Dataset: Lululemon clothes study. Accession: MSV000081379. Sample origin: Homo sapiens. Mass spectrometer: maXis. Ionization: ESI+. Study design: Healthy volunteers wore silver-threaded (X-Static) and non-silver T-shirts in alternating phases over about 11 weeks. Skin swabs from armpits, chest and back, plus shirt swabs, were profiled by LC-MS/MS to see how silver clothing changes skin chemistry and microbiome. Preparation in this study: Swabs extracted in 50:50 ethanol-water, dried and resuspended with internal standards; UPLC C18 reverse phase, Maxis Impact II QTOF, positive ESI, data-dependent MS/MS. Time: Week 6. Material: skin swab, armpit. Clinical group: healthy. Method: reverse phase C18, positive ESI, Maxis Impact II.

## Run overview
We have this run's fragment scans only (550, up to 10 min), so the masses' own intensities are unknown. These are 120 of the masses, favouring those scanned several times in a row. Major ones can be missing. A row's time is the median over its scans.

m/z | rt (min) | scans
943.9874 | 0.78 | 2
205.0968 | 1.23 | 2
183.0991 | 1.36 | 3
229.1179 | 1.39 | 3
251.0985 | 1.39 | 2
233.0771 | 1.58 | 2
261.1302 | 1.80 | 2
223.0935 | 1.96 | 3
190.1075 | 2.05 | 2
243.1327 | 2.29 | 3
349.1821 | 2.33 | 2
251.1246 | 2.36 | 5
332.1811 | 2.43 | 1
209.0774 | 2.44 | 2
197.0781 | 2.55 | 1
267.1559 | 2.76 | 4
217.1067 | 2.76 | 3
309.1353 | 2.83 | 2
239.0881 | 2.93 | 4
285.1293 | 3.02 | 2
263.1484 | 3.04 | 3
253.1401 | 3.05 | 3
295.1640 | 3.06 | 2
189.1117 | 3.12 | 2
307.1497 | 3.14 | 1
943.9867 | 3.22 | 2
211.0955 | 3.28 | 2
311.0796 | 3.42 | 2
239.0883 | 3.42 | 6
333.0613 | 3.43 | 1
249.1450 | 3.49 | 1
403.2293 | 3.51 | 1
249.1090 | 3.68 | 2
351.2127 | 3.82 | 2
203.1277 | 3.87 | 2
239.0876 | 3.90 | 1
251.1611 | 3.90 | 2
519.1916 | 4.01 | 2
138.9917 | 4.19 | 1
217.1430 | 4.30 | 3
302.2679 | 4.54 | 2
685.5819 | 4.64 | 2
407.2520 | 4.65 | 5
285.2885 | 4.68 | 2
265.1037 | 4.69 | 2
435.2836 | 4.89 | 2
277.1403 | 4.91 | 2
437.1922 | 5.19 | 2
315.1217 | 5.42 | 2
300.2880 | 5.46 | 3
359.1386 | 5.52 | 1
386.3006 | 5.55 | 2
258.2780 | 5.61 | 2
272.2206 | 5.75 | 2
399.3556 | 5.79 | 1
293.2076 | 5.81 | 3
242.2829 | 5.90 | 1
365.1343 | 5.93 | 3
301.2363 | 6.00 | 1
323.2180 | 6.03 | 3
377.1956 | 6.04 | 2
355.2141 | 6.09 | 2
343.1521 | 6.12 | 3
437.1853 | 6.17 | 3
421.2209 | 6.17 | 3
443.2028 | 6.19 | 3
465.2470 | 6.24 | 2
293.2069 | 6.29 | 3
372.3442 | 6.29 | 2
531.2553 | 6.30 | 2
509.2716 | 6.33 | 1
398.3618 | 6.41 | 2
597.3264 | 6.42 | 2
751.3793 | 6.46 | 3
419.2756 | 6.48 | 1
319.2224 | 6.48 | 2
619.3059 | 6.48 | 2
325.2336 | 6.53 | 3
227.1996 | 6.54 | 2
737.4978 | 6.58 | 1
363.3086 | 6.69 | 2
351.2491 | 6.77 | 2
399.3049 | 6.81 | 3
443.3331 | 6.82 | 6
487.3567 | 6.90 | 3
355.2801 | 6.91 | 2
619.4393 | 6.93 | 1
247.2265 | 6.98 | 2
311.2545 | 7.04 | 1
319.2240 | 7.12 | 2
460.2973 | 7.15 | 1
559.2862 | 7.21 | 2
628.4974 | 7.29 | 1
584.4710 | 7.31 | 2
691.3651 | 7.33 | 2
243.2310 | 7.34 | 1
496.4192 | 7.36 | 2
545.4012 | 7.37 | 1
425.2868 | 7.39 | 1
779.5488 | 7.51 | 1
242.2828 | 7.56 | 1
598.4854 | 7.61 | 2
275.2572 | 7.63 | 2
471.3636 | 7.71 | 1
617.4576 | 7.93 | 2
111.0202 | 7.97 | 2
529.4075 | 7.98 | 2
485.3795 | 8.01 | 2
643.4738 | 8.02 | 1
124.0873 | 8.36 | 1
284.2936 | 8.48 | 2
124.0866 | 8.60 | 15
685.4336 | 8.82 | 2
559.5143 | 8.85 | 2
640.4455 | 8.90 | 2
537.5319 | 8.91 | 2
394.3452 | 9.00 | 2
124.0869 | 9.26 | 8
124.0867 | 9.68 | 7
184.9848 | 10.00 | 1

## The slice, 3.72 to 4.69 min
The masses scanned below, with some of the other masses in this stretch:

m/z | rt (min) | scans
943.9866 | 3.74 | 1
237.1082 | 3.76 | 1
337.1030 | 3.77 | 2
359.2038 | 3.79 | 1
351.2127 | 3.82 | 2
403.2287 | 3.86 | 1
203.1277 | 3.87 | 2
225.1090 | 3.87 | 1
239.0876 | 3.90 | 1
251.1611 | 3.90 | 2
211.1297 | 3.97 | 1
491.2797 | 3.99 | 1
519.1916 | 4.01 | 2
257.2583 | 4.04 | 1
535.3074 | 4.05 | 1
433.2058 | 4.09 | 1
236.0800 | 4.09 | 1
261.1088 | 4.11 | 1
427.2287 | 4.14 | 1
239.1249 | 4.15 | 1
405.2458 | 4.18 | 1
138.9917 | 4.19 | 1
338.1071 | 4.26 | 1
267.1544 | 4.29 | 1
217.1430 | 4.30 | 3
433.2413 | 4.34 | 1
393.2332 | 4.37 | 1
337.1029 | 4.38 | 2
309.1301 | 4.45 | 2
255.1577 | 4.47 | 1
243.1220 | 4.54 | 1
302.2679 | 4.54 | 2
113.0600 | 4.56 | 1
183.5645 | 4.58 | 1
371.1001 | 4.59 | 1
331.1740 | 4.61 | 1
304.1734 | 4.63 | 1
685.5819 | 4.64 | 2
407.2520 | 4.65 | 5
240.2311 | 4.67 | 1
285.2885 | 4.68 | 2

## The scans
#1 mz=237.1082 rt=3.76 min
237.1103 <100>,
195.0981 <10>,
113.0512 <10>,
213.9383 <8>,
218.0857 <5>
Composition C11H18NaO4+; not identified further. Another ion of the same compound would help confirm this.

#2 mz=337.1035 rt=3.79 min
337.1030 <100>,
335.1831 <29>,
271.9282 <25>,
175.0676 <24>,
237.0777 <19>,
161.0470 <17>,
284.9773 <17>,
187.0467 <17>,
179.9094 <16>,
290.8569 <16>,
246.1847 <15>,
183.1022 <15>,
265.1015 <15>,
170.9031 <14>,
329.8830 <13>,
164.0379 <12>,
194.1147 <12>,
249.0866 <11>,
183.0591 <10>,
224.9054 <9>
Composition C18H18NaO5+; not identified further. Another ion of the same compound would help confirm this. Some main peaks are unassigned, so the spectrum may be mixed.

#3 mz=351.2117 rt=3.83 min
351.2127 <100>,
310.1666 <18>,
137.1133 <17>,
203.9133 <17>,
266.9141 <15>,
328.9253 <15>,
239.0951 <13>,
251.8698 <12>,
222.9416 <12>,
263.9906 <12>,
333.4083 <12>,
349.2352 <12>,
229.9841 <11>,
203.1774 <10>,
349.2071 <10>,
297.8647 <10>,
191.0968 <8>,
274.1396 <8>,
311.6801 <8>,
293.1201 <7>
Ion formula probably C20H31O5+. This scan alone may not settle the call. Some main peaks are unassigned, so the spectrum may be mixed.

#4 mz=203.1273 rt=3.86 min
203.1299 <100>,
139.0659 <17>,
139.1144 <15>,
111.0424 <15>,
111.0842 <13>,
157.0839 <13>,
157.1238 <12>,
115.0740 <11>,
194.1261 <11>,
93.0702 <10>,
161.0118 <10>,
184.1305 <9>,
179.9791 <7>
Composition C10H19O4+; not identified further. This scan alone may not settle the call.

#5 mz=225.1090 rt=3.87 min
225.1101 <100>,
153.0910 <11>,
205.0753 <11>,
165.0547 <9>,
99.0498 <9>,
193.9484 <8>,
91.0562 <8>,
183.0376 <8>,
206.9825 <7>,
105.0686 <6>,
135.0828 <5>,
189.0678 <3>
Composition C10H18NaO4+; not identified further. Another ion of the same compound would help confirm this.

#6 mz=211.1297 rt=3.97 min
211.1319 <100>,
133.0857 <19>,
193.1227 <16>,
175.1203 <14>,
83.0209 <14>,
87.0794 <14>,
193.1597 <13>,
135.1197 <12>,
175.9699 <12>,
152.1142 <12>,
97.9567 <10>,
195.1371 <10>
Composition C10H20NaO3+; not identified further. Another ion of the same compound would help confirm this.

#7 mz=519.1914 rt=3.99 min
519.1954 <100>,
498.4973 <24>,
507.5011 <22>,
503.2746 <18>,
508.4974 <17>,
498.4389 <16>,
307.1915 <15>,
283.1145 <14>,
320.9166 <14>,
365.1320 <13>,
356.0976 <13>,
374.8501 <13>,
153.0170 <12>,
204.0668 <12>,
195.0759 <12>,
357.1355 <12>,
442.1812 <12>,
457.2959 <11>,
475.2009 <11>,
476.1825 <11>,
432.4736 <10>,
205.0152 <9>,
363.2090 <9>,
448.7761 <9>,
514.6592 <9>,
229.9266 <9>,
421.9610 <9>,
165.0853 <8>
Precursor loses HNCO to 476.1825, CO2 to 475.2009, C6H10O5 to 357.1355. Formula: undetermined. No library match.

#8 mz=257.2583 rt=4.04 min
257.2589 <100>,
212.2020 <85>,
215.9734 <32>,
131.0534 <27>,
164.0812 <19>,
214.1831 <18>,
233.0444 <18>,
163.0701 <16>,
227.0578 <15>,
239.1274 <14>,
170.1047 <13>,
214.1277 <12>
Composition C15H33N2O+; not identified further. This scan alone may not settle the call.

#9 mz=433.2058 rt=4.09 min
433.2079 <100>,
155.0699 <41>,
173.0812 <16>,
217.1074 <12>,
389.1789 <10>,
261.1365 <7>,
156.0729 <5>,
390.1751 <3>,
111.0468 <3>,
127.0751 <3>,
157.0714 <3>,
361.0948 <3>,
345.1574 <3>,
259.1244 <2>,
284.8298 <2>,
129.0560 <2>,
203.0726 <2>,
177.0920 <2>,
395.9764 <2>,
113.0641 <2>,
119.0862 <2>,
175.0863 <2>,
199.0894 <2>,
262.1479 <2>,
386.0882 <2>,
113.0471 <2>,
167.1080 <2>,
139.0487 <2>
Tentatively 1,4,7,14,17,20-hexaoxacyclohexacosane-8,13,21,26-tetrone, O=C1CCCCC(=O)OCCOCCOC(=O)CCCCC(=O)OCCOCCO1 (C20H32O10, [M+H]+). (p = 0.62). Class: Carboxylic acids and derivatives.
Peak assignments:
- 433.2079 precursor
- 389.1789 C18H29O9+ (C2H4O lost)
- 345.1574 C16H25O8+ (C4H8O2 lost)
- 261.1365 C12H21O6+
- 217.1074 C10H17O5+
- 203.0726 C12H11O3+
- 177.0920 C11H13O2+
- 173.0812 C8H13O4+
- 167.1080 C10H15O2+
- 155.0699 C8H11O3+
- 129.0560 C6H9O3+
- 127.0751 C7H11O2+
- 119.0862 C9H11+
Structure candidates for C20H32O10 [M+H]+, most likely first:
- 1,4,7,14,17,20-hexaoxacyclohexacosane-8,13,21,26-tetrone, O=C1CCCCC(=O)OCCOCCOC(=O)CCCCC(=O)OCCOCCO1: 0.62
- none of these: 0.38

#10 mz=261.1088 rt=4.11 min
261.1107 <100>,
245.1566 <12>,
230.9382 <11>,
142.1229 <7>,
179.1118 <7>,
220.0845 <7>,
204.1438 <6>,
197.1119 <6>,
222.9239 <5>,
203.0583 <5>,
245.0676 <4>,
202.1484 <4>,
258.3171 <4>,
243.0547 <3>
Ion formula probably C13H18NaO4+. Another ion of the same compound would help confirm this.

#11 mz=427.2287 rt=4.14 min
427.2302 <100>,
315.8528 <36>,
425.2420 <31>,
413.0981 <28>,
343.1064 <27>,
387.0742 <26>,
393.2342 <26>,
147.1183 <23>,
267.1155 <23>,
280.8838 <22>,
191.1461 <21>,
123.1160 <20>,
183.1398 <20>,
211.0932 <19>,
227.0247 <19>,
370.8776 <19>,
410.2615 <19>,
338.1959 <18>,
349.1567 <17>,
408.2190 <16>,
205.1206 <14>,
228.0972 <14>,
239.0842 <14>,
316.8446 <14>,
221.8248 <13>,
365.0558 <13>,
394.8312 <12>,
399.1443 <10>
Composition C20H36NaO8+; not identified further. Another ion of the same compound would help confirm this. Some main peaks are unassigned, so the spectrum may be mixed.

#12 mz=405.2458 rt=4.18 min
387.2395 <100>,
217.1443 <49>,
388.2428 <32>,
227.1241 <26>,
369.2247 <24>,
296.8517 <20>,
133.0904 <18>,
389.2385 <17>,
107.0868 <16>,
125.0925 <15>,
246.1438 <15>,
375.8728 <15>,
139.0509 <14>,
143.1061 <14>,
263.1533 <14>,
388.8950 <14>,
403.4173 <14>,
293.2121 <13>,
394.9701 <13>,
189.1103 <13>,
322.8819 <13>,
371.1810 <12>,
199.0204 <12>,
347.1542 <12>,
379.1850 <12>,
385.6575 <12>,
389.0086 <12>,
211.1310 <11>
Composition C20H37O8+; not identified further. This scan alone may not settle the call. Some main peaks are unassigned, so the spectrum may be mixed.

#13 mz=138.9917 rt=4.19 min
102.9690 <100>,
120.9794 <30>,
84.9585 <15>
Likely calcium adduct ion: CaCH7O5+. (p = 0.79)

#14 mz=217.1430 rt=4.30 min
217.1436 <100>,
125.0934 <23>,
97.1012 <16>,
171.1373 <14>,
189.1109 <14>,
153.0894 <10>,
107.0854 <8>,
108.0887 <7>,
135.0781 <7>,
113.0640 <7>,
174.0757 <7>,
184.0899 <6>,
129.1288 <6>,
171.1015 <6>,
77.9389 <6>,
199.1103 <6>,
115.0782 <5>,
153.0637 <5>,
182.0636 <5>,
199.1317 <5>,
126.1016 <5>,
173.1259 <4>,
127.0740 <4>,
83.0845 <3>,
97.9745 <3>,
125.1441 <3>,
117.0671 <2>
Composition C11H21O4+; not identified further. This scan alone may not settle the call.

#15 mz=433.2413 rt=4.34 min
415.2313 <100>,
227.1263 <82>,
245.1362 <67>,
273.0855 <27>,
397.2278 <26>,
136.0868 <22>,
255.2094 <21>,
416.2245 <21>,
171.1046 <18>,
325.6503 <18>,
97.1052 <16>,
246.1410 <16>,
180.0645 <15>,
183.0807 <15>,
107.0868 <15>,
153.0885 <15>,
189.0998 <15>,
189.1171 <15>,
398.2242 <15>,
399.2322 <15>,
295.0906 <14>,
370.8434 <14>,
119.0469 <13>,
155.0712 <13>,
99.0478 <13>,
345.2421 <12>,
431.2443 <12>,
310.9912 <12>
Ion formula probably C21H37O9+.

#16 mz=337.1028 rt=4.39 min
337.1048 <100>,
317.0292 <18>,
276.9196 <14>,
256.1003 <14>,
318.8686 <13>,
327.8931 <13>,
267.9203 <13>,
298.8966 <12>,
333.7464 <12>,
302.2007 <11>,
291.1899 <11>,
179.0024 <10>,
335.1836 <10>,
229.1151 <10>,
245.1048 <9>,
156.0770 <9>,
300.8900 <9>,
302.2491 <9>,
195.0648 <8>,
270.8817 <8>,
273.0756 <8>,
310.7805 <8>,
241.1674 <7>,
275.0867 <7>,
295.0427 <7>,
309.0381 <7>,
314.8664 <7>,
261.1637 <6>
Ion formula probably C18H18NaO5+. Another ion of the same compound would help confirm this.

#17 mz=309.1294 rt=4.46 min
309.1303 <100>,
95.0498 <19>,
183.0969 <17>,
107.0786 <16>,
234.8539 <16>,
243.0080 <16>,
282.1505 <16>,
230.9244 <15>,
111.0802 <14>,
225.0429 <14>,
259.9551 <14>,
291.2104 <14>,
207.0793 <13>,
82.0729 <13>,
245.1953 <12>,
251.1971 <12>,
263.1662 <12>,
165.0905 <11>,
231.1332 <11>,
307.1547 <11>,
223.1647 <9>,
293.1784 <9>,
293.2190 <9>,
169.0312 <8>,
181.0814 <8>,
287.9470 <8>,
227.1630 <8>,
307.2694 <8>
Ion formula probably C14H22NaO6+. Another ion of the same compound would help confirm this.

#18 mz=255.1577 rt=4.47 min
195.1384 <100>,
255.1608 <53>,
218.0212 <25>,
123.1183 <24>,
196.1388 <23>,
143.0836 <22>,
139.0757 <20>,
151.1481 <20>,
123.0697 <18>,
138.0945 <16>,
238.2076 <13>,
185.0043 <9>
Ion formula probably C14H23O4+. This scan alone may not settle the call. (p = 0.76).
Peak assignments:
- 255.1608 precursor
- 195.1384 C12H19O2+ (C2H4O2 lost)
- 151.1481 C11H19+
- 139.0757 C8H11O2+
- 123.1183 C9H15+

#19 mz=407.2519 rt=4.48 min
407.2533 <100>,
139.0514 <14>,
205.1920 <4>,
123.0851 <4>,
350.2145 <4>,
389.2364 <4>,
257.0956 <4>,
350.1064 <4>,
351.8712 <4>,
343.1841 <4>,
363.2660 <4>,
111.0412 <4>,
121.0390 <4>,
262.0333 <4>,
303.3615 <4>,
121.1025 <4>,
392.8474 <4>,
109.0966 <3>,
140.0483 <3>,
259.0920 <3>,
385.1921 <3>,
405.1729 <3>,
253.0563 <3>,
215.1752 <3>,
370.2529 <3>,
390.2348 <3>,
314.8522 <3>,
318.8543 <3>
Precursor loses CO2 to 363.2660. Low-mass fragments fit 121.1025 C9H13+. Formula: undetermined. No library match.

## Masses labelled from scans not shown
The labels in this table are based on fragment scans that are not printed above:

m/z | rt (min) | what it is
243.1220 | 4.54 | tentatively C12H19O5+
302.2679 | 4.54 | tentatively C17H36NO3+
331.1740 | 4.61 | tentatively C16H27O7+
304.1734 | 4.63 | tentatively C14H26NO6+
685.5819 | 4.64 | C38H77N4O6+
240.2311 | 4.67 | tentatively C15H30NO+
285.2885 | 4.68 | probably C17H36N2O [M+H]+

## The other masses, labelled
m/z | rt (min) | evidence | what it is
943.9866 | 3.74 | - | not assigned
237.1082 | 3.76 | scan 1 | probably C11H18NaO4+
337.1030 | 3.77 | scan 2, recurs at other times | probably C18H18NaO5+ (the spectrum may be mixed) (perhaps background, or a peak's tail)
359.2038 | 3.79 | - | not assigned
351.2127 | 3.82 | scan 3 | tentatively C20H31O5+ (the spectrum may be mixed)
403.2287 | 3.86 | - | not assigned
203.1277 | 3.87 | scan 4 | probably C10H19O4+
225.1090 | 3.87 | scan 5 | probably C10H18NaO4+
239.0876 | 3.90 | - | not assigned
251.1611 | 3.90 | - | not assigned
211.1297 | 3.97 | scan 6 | probably C10H20NaO3+
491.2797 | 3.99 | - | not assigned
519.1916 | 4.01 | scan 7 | not assigned
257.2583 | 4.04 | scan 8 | probably C15H33N2O+
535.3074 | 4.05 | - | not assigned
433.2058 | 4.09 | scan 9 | tentatively 1,4,7,14,17,20-hexaoxacyclohexacosane-8,13,21,26-tetrone, C20H32O10 [M+H]+, usually a lab contaminant
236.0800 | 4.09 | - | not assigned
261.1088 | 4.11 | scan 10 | tentatively C13H18NaO4+
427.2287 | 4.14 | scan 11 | probably C20H36NaO8+ (the spectrum may be mixed)
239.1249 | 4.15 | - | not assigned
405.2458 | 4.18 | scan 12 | probably C20H37O8+ (the spectrum may be mixed)
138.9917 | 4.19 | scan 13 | probably a calcium adduct ion
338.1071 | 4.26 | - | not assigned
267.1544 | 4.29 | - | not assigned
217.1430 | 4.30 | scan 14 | probably C11H21O4+
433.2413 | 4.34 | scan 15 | tentatively C21H37O9+
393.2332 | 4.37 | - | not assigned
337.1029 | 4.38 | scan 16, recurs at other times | tentatively C18H18NaO5+ (perhaps background, or a peak's tail)
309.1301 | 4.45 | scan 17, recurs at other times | tentatively C14H22NaO6+ (perhaps background, or a peak's tail)
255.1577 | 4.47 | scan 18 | tentatively C14H23O4+
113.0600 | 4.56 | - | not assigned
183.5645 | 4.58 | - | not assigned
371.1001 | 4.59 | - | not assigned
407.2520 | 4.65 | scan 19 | not assigned